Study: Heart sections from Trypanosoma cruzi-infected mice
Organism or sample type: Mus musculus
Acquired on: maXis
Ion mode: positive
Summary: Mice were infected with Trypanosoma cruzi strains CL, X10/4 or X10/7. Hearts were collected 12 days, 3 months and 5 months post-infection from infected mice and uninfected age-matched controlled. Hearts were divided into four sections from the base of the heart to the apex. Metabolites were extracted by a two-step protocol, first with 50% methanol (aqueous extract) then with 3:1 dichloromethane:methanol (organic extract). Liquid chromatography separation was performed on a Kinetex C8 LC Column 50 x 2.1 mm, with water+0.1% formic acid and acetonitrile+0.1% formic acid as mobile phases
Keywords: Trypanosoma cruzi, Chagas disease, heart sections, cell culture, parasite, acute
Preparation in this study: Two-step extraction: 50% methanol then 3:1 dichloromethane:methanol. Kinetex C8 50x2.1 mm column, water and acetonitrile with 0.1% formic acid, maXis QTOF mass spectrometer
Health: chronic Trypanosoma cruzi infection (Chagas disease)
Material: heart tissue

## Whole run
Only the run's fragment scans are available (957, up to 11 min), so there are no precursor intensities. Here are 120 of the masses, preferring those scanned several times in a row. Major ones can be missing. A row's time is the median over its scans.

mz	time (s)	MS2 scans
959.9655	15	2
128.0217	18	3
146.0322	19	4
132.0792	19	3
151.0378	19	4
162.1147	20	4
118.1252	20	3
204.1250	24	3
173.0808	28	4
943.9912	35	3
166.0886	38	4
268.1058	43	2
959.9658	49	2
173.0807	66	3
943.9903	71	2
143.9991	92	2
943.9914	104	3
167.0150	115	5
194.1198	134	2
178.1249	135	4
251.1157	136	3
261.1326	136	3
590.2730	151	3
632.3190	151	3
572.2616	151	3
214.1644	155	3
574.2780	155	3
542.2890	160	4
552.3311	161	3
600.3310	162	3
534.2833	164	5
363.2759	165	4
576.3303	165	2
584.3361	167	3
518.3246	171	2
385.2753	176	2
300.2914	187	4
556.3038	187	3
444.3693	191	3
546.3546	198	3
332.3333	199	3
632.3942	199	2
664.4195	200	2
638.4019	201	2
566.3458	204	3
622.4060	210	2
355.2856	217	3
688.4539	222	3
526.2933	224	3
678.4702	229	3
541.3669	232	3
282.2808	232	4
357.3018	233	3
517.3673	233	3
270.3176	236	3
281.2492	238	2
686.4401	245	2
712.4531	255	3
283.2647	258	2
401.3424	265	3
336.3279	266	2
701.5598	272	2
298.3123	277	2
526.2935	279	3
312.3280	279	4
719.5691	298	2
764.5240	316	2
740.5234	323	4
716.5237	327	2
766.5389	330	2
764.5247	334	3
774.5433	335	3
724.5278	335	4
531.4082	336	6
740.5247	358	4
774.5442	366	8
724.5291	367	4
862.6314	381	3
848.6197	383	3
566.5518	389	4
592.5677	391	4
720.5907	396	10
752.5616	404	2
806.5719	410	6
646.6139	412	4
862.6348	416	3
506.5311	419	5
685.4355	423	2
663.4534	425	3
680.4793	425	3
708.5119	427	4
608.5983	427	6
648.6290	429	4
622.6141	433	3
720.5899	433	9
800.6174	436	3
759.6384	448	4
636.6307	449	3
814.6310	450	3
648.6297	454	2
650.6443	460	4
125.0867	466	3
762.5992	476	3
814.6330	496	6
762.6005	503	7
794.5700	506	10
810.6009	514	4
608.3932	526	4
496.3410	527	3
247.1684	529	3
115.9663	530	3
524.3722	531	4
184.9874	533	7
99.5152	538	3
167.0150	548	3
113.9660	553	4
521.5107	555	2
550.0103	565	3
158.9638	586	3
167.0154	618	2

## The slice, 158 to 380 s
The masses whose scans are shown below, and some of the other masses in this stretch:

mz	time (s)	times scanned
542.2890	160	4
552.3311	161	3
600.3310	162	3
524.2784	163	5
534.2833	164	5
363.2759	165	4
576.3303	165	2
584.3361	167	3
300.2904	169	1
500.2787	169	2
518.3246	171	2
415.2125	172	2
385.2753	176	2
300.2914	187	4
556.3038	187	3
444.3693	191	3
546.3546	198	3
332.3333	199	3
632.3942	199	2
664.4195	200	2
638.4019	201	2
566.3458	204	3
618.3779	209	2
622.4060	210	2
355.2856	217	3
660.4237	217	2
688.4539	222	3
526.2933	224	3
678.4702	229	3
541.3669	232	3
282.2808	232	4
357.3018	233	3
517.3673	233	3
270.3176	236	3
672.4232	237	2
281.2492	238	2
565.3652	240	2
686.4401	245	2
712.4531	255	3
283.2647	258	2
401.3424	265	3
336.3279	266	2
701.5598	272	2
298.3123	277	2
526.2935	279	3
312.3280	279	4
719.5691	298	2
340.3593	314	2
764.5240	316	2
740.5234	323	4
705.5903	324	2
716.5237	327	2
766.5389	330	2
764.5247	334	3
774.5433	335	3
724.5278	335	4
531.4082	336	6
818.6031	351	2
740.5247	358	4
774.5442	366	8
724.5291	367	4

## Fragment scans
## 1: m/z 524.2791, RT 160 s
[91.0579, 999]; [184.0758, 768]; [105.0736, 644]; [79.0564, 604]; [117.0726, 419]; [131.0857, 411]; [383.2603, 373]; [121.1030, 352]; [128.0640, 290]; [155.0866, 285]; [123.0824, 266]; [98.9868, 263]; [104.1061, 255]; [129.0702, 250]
Mass differences fit C2H8NO4P to 383.2603. Low-mass fragments fit 155.0866 C12H11+, 131.0857 C10H11+, 129.0702 C10H9+.

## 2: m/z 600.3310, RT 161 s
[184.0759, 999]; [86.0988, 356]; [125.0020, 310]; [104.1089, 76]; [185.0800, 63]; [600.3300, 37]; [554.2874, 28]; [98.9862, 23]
Ion C30H51NO9P+, likely [M+H]+ of C30H50NO9P; structure open. Class: Glycerophospholipids.

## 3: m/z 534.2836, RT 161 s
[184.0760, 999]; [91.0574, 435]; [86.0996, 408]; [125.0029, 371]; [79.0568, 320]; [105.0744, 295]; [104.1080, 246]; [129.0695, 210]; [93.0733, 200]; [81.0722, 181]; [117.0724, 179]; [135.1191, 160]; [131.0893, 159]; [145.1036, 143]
Low-mass fragments fit 129.0695 C10H9+, 104.1080 C5H14NO+. Possible markers: 104.1080 (choline).

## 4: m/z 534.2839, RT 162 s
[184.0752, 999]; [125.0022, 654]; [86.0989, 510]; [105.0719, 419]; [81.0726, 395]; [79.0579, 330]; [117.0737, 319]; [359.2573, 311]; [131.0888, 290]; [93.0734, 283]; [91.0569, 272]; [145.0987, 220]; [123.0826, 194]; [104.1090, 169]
No confident match or formula.

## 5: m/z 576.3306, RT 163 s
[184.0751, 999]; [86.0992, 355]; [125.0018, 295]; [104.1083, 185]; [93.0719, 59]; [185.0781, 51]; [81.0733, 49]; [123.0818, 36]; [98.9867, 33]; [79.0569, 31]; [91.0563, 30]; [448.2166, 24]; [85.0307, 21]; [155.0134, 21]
Best ion formula, uncertain: C28H51NO9P+. Class: Glycerophospholipids. This scan alone may not settle the call.

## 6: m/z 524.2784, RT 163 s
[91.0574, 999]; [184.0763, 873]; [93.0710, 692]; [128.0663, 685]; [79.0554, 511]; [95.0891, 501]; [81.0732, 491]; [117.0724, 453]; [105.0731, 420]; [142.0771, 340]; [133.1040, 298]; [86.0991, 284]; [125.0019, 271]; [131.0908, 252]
Unknown.

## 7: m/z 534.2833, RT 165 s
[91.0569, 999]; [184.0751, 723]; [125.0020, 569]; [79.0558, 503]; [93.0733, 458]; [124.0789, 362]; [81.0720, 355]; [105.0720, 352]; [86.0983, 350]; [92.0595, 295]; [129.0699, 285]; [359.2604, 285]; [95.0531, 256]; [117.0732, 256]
Low-mass fragments fit 129.0699 C10H9+.

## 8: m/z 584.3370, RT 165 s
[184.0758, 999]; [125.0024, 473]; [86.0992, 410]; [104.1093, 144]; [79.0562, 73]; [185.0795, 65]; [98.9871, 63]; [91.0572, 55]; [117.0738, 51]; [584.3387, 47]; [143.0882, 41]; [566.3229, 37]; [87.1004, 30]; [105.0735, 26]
Likely the lipid PC 22:5 (C30H50NO8P, [M+H]+). This scan alone may not settle the call.

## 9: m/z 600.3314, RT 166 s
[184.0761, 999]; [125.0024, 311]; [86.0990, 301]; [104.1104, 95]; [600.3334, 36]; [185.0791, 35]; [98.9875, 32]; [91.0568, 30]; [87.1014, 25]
Ion C30H51NO9P+, likely [M+H]+ of C30H50NO9P; structure open. Class: Glycerophospholipids.

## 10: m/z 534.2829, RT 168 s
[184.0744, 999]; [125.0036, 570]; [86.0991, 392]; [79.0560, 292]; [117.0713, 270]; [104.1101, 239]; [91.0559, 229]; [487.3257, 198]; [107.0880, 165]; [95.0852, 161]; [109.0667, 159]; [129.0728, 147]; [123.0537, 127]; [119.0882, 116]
Low-mass fragments fit 95.0852 C7H11+.

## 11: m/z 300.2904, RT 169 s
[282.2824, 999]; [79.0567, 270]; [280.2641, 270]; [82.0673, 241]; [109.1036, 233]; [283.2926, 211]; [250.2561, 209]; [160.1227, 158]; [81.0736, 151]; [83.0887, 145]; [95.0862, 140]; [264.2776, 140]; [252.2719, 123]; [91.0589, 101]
Composition C18H38NO2+; not identified further. Much of the strong signal is not assigned to this ion.

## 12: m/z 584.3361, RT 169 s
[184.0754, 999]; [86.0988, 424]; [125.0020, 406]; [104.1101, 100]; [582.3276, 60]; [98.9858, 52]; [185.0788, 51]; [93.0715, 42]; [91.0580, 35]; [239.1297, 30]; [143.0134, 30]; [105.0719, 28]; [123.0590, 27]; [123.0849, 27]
Likely the lipid PC 22:5 (C30H50NO8P, [M+H]+). This scan alone may not settle the call.

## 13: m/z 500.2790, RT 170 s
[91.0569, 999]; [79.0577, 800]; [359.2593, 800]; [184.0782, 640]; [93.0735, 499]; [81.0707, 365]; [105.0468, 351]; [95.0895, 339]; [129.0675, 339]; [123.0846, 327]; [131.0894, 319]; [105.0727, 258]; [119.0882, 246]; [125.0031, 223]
Best ion formula, uncertain: C25H43NO7P+. This scan alone may not settle the call. Much of the strong signal is not assigned to this ion.

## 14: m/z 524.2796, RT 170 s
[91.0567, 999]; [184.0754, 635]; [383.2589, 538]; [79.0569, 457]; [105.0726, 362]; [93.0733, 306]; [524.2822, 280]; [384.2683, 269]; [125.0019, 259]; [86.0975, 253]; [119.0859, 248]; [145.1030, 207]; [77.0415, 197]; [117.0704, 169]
Mass differences fit C2H8NO4P to 383.2589. Low-mass fragments fit 119.0859 C9H11+, 117.0704 C9H9+, 86.0975 C5H12N+.

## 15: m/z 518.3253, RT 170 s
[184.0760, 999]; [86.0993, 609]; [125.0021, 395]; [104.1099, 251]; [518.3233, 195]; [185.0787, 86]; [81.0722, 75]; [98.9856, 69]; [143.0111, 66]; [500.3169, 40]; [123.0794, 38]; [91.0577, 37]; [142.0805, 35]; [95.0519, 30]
Ion C26H49NO7P+, likely [M+H]+ of C26H48NO7P; structure open. Class: Glycerophospholipids. This scan alone may not settle the call.
Assigned peaks: 143.0111 C2H8O5P+; 500.3169 C26H47NO6P+; 518.3233 C26H49NO7P+ precursor

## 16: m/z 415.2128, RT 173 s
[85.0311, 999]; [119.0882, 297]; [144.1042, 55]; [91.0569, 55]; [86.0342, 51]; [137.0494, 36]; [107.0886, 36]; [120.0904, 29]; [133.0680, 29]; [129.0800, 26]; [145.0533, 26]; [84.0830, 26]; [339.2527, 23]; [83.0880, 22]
Composition C24H31O6+; not identified further. This scan alone may not settle the call. Much of the strong signal is not assigned to this ion.

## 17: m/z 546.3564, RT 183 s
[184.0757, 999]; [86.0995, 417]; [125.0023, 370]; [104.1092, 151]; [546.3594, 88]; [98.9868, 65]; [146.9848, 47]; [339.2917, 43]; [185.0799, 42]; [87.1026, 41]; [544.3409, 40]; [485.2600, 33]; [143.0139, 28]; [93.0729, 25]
Likely the lipid LPC 20:3 (C28H52NO7P, [M+H]+).
Assigned peaks: 146.9848 C4H4O4P+; 339.2917 C21H39O3+; 546.3594 C28H53NO7P+ precursor

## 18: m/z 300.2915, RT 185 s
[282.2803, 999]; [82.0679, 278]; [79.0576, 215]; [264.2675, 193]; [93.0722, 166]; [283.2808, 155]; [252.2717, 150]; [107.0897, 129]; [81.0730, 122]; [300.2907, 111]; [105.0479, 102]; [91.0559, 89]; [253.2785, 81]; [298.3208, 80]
Composition C18H38NO2+; not identified further. Much of the strong signal is not assigned to this ion.

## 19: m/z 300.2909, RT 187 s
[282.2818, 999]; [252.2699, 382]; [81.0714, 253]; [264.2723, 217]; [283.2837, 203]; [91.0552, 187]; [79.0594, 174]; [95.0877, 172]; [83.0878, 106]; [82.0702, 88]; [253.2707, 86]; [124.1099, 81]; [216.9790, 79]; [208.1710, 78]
Composition C18H38NO2+; not identified further.

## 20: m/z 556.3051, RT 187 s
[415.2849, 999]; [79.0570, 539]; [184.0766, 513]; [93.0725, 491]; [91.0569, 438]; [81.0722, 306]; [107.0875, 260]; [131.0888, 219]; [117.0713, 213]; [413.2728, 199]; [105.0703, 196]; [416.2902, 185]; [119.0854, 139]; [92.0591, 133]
Mass differences fit C2H8NO4P to 415.2849. Low-mass fragments fit 119.0854 C9H11+, 105.0703 C8H9+.

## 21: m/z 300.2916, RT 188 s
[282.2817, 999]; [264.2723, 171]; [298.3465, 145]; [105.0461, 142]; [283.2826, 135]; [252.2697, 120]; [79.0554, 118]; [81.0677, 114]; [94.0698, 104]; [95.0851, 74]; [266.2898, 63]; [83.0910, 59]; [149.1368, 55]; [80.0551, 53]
Best ion formula, uncertain: C18H38NO2+.

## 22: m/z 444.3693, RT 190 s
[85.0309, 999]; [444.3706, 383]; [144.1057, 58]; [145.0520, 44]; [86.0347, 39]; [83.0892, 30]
Best ion formula, uncertain: C25H50NO5+. This scan alone may not settle the call. Much of the strong signal is not assigned to this ion.

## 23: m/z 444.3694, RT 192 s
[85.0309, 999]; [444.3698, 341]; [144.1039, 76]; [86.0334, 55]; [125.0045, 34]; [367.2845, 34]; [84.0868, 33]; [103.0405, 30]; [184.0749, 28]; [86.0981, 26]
Best ion formula, uncertain: C25H50NO5+. This scan alone may not settle the call. Much of the strong signal is not assigned to this ion.

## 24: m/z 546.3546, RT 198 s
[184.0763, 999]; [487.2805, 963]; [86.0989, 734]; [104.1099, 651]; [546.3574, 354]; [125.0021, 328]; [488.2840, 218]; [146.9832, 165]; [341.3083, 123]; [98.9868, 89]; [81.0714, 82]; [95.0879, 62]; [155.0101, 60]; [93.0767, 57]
Composition C26H54NNaO7P+; not identified further. Class: Glycerophospholipids. This scan alone may not settle the call.
Assigned peaks: 341.3083 C24H39N+•; 487.2805 C23H45NaO7P+; 546.3574 C26H54NNaO7P+ precursor

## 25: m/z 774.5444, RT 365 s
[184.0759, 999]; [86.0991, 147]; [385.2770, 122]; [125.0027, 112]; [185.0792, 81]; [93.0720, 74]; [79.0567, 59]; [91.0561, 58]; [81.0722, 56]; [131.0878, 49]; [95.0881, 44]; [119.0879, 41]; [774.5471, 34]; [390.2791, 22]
Composition C45H77NO7P+; not identified further. Class: Glycerophospholipids. This scan alone may not settle the call.
Assigned peaks: 385.2770 C28H35N+•; 774.5471 C45H77NO7P+ precursor

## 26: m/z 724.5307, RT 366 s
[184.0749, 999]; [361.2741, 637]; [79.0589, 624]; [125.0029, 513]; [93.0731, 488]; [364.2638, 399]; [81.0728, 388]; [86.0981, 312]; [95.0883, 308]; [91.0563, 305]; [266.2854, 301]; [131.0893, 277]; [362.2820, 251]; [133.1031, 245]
Composition C41H75NO7P+; not identified further.

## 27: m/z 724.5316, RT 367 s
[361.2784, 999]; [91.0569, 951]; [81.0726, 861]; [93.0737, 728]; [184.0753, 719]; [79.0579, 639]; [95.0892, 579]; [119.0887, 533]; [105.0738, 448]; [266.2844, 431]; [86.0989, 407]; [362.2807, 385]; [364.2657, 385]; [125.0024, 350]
Composition C41H75NO7P+; not identified further. This scan alone may not settle the call. Much of the strong signal is not assigned to this ion.

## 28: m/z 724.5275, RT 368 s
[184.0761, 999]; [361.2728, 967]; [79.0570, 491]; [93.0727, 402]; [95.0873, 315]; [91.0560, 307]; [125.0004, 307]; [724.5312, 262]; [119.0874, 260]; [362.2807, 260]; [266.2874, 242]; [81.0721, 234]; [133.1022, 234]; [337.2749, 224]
Composition C41H75NO7P+; not identified further. Class: Glycerophospholipids. This scan alone may not settle the call.
Assigned peaks: 133.1022 C10H13+; 337.2749 C21H37O3+; 361.2728 C23H37O3+; 362.2807 C19H41NO3P+; 724.5312 C41H75NO7P+ precursor

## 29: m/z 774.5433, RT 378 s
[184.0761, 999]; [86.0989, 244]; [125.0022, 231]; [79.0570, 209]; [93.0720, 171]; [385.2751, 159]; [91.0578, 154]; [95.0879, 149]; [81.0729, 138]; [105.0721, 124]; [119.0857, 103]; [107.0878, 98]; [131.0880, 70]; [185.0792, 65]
Composition C45H77NO7P+; not identified further. Class: Glycerophospholipids. This scan alone may not settle the call.
Assigned peaks: 119.0857 C9H11+; 385.2751 C25H37O3+

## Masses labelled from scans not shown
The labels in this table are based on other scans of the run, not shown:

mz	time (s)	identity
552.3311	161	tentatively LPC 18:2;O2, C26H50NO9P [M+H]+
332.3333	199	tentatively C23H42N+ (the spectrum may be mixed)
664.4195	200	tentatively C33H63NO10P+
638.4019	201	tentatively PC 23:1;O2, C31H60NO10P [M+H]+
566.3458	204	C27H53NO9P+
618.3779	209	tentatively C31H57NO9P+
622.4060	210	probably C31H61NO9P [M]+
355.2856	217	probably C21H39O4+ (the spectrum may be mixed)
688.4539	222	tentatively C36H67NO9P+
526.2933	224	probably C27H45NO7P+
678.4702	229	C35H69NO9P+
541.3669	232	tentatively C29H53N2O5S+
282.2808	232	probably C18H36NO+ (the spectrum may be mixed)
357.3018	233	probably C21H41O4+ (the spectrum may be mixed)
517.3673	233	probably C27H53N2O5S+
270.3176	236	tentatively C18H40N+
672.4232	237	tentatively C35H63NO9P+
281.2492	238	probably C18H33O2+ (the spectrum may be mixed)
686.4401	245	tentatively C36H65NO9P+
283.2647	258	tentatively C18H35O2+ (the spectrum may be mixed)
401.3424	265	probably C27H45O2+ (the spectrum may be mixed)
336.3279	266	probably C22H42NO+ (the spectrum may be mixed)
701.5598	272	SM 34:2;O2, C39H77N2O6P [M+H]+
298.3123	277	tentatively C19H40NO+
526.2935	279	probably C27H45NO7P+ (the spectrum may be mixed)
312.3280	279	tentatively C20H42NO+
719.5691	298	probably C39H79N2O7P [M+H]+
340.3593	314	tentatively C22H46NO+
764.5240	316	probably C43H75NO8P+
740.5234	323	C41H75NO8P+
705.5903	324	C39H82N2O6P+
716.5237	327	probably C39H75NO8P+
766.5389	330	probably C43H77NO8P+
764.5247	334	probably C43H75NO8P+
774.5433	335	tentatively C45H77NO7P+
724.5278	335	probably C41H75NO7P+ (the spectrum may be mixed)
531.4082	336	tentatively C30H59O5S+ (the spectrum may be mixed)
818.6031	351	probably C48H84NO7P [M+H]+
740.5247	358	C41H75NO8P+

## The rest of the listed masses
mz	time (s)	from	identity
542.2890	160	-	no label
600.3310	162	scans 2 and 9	probably C30H50NO9P [M+H]+
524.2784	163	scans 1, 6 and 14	no label
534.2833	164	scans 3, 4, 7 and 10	no label
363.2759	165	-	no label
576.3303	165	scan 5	tentatively C28H51NO9P+
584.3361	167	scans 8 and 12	likely PC 22:5, C30H50NO8P [M+H]+
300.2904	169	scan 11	probably C18H38NO2+ (the spectrum may be mixed)
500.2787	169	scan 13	tentatively C25H43NO7P+ (the spectrum may be mixed)
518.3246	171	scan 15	probably C26H48NO7P [M+H]+
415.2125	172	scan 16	probably C24H31O6+ (the spectrum may be mixed)
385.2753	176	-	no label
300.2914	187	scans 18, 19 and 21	probably C18H38NO2+ (the spectrum may be mixed)
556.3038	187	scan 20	no label
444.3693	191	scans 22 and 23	tentatively C25H50NO5+ (the spectrum may be mixed)
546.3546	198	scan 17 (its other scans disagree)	likely LPC 20:3, C28H52NO7P [M+H]+
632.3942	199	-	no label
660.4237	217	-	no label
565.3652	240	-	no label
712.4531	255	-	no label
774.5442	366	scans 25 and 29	probably C45H77NO7P+
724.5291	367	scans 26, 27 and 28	probably C41H75NO7P+